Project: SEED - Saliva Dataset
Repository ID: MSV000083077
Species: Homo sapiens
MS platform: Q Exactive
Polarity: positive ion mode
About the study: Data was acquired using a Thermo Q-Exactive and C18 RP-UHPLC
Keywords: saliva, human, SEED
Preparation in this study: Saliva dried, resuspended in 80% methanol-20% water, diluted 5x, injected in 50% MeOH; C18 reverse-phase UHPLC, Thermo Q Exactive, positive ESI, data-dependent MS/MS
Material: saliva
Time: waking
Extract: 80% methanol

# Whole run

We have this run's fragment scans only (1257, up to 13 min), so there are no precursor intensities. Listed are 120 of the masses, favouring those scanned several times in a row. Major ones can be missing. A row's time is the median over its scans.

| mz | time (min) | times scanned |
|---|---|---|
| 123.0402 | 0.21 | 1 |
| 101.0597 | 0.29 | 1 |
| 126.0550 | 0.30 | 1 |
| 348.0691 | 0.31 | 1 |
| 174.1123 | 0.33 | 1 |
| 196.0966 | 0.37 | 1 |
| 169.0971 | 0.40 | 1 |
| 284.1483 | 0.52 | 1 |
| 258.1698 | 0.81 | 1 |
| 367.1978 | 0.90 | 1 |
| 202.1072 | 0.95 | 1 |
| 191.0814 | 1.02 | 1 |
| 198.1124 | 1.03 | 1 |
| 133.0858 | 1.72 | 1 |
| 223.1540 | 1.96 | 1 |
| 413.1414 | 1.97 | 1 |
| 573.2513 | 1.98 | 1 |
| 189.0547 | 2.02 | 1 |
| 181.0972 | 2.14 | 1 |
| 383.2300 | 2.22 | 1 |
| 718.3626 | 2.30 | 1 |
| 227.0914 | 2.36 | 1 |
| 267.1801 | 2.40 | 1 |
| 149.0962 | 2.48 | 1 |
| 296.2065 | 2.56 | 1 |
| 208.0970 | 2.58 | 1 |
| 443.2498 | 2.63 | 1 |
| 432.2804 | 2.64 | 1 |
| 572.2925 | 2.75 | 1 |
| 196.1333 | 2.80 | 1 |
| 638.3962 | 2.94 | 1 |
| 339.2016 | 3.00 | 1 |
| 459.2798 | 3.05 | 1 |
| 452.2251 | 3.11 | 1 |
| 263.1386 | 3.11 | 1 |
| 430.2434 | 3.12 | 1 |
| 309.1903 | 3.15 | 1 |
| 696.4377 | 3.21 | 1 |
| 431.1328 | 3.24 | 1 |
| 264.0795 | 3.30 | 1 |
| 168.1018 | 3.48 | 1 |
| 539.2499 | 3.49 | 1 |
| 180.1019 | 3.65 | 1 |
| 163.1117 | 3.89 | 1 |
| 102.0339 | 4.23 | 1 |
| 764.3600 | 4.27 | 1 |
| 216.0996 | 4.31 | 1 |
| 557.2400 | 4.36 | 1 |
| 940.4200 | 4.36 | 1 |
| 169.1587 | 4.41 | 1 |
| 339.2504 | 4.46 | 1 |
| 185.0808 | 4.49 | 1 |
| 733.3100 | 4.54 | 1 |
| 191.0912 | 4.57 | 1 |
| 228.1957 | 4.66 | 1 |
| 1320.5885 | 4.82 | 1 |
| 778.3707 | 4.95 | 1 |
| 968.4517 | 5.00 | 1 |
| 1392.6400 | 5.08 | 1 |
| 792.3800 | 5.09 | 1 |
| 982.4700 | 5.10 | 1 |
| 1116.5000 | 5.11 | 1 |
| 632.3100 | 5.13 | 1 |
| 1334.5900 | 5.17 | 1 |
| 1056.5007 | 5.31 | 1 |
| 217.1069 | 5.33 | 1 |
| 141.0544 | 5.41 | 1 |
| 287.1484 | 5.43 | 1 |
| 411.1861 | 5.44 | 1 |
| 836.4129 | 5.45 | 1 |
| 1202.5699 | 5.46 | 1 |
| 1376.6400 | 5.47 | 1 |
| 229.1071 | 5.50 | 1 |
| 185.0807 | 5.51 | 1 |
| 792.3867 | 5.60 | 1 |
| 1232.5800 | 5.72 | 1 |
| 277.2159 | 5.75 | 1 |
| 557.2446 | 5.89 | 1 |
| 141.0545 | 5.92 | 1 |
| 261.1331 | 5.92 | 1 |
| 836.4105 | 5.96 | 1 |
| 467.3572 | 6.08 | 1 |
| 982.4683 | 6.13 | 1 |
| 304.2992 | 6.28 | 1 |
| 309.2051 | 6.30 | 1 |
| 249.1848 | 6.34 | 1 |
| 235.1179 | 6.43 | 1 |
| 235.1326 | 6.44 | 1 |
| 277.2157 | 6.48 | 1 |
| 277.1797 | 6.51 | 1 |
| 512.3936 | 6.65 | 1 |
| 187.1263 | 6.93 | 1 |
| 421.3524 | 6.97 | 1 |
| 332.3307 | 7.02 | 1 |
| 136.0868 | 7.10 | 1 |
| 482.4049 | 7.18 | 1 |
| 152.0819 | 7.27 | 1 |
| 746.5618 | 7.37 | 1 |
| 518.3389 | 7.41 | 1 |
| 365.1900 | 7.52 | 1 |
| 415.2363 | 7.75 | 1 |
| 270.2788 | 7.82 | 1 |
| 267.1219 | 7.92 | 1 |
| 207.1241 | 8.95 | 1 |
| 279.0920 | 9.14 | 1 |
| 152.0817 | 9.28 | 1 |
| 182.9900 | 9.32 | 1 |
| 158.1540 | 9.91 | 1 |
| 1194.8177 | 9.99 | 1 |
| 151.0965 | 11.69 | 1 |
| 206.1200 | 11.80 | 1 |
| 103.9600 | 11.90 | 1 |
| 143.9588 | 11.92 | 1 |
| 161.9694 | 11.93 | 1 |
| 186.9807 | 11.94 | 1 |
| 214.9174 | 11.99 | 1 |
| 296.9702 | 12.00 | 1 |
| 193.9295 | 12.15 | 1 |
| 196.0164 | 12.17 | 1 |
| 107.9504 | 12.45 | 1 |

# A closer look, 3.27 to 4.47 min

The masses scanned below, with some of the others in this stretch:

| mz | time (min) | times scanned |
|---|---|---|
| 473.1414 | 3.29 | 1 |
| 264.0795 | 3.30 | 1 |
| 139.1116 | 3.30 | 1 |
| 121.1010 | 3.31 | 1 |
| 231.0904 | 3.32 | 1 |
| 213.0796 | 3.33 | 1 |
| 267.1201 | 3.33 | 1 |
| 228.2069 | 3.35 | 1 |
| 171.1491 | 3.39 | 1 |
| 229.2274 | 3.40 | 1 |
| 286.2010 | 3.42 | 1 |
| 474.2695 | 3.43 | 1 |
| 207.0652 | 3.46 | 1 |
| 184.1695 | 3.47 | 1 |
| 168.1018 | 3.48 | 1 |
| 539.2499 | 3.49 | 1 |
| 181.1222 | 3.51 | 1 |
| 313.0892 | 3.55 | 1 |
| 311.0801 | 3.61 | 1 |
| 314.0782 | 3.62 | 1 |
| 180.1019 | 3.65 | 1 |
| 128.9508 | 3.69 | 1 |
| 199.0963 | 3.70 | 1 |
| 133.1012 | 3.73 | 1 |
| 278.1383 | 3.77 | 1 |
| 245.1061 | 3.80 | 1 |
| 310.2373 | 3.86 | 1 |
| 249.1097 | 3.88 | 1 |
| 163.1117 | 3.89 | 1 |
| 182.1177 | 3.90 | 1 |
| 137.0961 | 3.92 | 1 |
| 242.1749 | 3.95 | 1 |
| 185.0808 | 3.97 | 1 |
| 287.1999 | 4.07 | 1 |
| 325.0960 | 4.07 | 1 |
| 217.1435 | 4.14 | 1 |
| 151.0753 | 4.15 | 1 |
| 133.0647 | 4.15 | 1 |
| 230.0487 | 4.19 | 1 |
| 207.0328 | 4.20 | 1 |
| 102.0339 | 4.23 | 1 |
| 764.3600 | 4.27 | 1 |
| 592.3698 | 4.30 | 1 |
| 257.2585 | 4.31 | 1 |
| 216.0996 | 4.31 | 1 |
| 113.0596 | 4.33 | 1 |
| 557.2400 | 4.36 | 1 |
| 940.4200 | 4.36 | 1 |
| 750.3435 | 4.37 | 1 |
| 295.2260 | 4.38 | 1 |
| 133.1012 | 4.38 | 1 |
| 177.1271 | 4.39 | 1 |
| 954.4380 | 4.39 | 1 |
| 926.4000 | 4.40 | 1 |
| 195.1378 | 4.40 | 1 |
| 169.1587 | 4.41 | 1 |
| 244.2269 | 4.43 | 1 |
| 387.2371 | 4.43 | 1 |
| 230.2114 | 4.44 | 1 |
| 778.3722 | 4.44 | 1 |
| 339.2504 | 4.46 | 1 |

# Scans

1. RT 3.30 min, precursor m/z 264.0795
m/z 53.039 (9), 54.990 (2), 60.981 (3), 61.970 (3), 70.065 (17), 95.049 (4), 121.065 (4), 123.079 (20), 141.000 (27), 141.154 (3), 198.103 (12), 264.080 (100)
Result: [M+H]+ of C12H13N3O2S; best candidate, uncertain: N-(4,6-dimethylpyrimidin-2-yl)benzenesulfonamide, Cc1cc(C)nc(NS(=O)(=O)c2ccccc2)n1. (p = 0.65).
Structure candidates for C12H13N3O2S [M+H]+, most likely first:
65% N-(4,6-dimethylpyrimidin-2-yl)benzenesulfonamide, Cc1cc(C)nc(NS(=O)(=O)c2ccccc2)n1
35% not listed

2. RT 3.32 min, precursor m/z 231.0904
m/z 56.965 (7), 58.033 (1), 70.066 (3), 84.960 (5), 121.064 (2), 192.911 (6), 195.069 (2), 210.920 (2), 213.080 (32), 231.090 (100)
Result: Neutral losses: H2O to 213.080. By mass alone: 70.066 C4H8N+. No confident formula. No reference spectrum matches.

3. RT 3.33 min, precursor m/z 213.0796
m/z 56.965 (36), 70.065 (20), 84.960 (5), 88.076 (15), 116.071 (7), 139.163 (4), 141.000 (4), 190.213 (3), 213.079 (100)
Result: By mass alone: 70.065 C4H8N+. Commonly read as 70.065 (proline immonium), though other structures fit. No confident formula. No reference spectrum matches.

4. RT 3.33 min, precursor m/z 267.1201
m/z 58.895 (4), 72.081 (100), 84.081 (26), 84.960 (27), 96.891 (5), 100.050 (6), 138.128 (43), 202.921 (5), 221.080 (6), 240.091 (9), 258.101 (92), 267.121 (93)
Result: By mass alone: 100.050 C3H6N3O+, 84.081 C5H10N+, 72.081 C4H10N+. Commonly read as 84.081 (lysine or pipecolate immonium), though other structures fit. No confident formula. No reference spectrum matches.

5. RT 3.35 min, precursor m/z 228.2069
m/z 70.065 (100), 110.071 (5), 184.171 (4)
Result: Fragment formulas: 110.071 C5H8N3+, 70.065 C4H8N+. Tentative composition C12H26N3O+. (p = 0.71)

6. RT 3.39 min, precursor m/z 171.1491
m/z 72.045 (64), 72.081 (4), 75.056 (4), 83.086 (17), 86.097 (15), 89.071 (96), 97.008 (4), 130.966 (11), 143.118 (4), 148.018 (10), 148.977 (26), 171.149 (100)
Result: Peaks explained: 89.071 C3H9N2O+, 83.086 C6H11+, 72.045 C3H6NO+. Likely formula C9H18N2O ([M+H]+, ion C9H19N2O+). (p = 0.87).
Structure candidates for C9H18N2O [M+H]+, most likely first:
49% 3-Cyclohexyl-1,1-dimethylurea, CN(C)C(=O)NC1CCCCC1
51% not listed

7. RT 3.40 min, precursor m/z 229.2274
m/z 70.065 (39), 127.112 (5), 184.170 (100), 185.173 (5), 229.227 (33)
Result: Neutral losses: C2H7N to 184.170. Fragment formulas: 184.170 C11H22NO+, 127.112 C8H15O+, 70.065 C4H8N+. [M+H]+ of C13H28N2O, probably N-[3-(dimethylamino)propyl]octanamide, CCCCCCCC(=O)NCCCN(C)C. (p = 0.76).
Structure candidates for C13H28N2O [M+H]+, most likely first:
76% N-[3-(dimethylamino)propyl]octanamide, CCCCCCCC(=O)NCCCN(C)C
24% not listed

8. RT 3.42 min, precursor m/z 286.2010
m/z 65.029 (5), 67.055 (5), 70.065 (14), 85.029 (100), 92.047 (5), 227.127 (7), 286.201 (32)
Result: Composition C15H28NO4+; not identified further. (p = 1.00)

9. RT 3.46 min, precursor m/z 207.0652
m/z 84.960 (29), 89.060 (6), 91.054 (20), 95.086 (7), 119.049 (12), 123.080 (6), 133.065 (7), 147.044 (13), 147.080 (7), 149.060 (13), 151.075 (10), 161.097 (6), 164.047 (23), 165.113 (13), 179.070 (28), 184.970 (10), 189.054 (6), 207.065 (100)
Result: Neutral losses: H2O to 189.054, CO to 179.070, C2H4O2 to 147.044, C2H2O3 to 133.065. Likely formula C11H10O4 ([M+H]+, ion C11H11O4+). (p = 0.88)

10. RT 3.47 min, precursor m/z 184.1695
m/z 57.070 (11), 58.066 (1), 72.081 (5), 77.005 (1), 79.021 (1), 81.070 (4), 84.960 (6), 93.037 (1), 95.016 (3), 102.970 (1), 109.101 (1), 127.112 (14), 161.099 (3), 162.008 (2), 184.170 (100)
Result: Composition C11H22NO+; not identified further. (p = 0.99)

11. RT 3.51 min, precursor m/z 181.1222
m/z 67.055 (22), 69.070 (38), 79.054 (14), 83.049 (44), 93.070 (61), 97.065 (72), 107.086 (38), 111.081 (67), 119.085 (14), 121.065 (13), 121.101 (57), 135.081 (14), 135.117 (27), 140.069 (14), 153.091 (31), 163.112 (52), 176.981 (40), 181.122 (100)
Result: Peaks explained: 111.081 C7H11O+, 97.065 C6H9O+. Composition C11H17O2+; not identified further. (p = 1.00)

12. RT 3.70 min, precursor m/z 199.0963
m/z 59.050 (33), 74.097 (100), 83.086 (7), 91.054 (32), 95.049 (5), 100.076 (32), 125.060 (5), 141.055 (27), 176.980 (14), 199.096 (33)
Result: Likely formula C10H14O4 ([M+H]+, ion C10H15O4+).

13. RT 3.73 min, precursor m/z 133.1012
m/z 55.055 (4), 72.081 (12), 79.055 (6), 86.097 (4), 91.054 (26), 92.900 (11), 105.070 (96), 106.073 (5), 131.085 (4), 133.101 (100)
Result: Composition C10H13+; not identified further. (p = 1.00)

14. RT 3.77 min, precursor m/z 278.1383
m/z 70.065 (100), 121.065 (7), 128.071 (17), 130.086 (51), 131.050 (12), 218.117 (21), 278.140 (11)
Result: Likely formula C15H19NO4 ([M+H]+, ion C15H20NO4+). (p = 0.99).
Structure candidates for C15H19NO4 [M+H]+, most likely first:
21% COC(=O)C1CCCN1C(=O)C(O)Cc1ccccc1 (in silico)
79% not listed

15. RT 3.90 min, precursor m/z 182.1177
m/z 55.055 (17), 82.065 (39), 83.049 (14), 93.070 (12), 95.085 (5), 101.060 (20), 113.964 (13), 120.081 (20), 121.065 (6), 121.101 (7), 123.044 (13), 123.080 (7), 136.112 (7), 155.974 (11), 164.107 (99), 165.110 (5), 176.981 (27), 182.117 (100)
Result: Likely formula C10H15NO2 ([M+H]+, ion C10H16NO2+). (p = 0.96).
Structure candidates for C10H15NO2 [M+H]+, most likely first:
6% Cc1cccn1CCCCC(=O)O (in silico)
5% 5-(3-methyl-1H-pyrrol-2-yl)pentanoic acid, Cc1cc[nH]c1CCCCC(=O)O
5% 5-(3-methylpyrrol-1-yl)pentanoic acid, Cc1ccn(CCCCC(=O)O)c1
84% not listed

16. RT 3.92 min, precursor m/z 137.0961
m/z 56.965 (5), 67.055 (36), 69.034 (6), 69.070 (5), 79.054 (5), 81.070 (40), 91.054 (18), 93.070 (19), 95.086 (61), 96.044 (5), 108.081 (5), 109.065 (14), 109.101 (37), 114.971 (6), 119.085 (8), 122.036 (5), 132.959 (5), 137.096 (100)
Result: Composition C9H13O+; not identified further. (p = 1.00)

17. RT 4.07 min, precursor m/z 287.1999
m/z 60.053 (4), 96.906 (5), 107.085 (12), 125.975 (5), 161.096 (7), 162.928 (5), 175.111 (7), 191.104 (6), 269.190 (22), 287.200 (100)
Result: Neutral losses: H2O to 269.190. Assigned product ions: 269.190 C19H25O+, 107.085 C8H11+. Likely formula C19H26O2 ([M+H]+, ion C19H27O2+). (p = 0.73).
Structure candidates, most likely first:
27% CC12CC(=O)C3C(CCC4CC=CCC43C)C1CCC2=O as [M+H]+
9% CC12CCC3C(CCC4CCCC(=O)C43C)C1=CC=C2O as [M+H]+
6% 4,5-Epoxy-17beta-hydroxy-5-androstan-3-one, CC12CCC3C(CCC45OC4C(=O)CCC35C)C1CCC2O as [M+H-H2O]+
6% 11-Ketoandrosterone, CC12CC(=O)C3C(CCC4CC(O)CCC43C)C1CCC2=O as [M+H-H2O]+
3% CC12C(=O)CCC1C1CCC3CC(O)CCC3(C)C1CC2=O as [M+H-H2O]+
49% not listed

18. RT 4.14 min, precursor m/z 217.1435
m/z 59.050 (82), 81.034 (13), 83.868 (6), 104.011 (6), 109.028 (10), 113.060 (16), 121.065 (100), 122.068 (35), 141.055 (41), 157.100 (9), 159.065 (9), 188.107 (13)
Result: By mass alone: 159.065 C7H11O4+, 113.060 C6H9O2+, 59.050 C3H7O+. No confident formula. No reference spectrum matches.

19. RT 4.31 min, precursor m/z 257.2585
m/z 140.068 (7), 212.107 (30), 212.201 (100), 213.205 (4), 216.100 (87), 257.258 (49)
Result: Neutral losses: C2H7N to 212.201. Tentative composition C15H33N2O+.

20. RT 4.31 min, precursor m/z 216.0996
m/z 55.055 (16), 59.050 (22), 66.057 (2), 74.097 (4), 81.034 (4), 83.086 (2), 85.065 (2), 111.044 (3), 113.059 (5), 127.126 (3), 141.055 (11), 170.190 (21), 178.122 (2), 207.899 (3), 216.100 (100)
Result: Composition C11H15NNaO2+; not identified further. This ion alone may not settle the call. (p = 0.93)

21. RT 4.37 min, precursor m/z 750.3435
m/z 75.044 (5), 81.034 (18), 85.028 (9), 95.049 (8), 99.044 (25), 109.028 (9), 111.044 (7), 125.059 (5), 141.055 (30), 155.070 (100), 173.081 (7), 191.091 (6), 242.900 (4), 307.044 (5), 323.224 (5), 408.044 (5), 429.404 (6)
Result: By mass alone: 155.070 C8H11O3+, 141.055 C7H9O3+, 109.028 C6H5O2+, 99.044 C5H7O2+, 81.034 C5H5O+. Candidate ion formulas, none certain: C36H52N3O14+, score 0.15. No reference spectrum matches.

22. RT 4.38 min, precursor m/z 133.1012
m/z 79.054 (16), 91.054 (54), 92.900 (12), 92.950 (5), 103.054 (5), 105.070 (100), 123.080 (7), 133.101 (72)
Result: Composition C10H13+; not identified further. (p = 1.00)

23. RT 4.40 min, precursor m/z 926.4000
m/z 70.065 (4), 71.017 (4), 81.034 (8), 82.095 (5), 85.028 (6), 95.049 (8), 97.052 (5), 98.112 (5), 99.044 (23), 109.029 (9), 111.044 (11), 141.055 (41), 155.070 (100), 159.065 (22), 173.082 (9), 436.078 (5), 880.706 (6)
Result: By mass alone: 159.065 C7H11O4+, 155.070 C8H11O3+, 141.055 C7H9O3+, 111.044 C6H7O2+, 99.044 C5H7O2+. No confident formula. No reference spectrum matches.

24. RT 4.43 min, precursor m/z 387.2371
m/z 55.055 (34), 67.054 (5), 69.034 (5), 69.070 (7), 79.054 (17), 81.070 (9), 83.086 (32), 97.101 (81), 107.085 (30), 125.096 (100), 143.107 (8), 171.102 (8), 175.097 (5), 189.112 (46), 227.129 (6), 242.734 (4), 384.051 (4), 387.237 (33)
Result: Composition C20H35O7+; not identified further. (p = 1.00)

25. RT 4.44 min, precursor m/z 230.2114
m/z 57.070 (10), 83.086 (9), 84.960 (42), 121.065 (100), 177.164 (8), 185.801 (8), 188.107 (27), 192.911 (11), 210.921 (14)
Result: Composition C13H28NO2+; not identified further.

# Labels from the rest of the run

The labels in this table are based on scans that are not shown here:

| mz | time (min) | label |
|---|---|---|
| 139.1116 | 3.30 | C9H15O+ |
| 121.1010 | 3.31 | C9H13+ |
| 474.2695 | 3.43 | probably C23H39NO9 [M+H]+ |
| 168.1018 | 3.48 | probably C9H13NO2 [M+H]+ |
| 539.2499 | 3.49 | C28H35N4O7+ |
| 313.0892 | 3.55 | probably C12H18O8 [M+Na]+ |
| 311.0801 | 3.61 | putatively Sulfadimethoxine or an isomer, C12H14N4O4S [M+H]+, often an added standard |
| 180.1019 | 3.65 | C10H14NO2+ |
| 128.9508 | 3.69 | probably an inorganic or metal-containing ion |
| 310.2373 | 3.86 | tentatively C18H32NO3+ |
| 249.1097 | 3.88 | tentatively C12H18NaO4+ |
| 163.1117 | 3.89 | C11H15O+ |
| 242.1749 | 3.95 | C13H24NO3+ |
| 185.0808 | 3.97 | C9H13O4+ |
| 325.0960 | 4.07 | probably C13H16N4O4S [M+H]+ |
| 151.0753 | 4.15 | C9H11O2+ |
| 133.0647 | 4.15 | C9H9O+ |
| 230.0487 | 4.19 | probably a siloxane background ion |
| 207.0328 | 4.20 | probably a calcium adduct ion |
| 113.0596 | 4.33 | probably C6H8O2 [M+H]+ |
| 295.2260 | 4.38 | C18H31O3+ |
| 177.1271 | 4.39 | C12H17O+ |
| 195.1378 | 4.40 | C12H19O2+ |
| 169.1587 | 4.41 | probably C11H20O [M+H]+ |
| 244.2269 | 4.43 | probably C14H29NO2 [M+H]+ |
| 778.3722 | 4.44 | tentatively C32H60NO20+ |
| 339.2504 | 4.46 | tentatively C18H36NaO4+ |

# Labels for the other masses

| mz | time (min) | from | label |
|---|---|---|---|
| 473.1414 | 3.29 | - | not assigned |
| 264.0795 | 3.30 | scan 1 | tentatively N-(4,6-dimethylpyrimidin-2-yl)benzenesulfonamide, C12H13N3O2S [M+H]+, often an added standard |
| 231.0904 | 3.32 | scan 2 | not assigned |
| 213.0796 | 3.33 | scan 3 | not assigned |
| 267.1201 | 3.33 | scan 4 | not assigned |
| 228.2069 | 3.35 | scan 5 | tentatively C12H26N3O+ |
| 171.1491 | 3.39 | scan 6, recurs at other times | probably C9H18N2O [M+H]+ (perhaps background, or a peak's tail) |
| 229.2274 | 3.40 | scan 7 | likely N-[3-(dimethylamino)propyl]octanamide, C13H28N2O [M+H]+, usually a lab contaminant |
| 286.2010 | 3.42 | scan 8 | C15H28NO4+ |
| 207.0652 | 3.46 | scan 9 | probably C11H10O4 [M+H]+ |
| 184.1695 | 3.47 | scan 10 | C11H22NO+ |
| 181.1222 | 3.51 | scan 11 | C11H17O2+ |
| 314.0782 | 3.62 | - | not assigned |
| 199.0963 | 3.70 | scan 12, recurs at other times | probably C10H14O4 [M+H]+ (perhaps background, or a peak's tail) |
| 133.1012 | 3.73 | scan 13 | C10H13+ |
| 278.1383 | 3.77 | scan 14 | probably C15H19NO4 [M+H]+ |
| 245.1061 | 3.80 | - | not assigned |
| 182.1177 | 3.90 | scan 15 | probably C10H15NO2 [M+H]+ |
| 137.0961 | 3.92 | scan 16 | C9H13O+ |
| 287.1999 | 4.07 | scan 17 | probably C19H26O2 [M+H]+ |
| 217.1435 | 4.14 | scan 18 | not assigned |
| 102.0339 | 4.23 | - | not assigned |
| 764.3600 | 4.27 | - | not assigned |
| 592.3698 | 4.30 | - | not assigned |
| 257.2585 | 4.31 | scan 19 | tentatively C15H33N2O+ |
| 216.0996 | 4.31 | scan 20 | probably C11H15NNaO2+ |
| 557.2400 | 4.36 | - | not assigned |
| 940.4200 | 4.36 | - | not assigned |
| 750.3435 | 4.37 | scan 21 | not assigned |
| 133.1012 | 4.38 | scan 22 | C10H13+ |
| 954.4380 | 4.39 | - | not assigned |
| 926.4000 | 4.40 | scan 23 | not assigned |
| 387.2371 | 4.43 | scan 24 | C20H35O7+ |
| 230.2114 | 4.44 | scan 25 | probably C13H28NO2+ |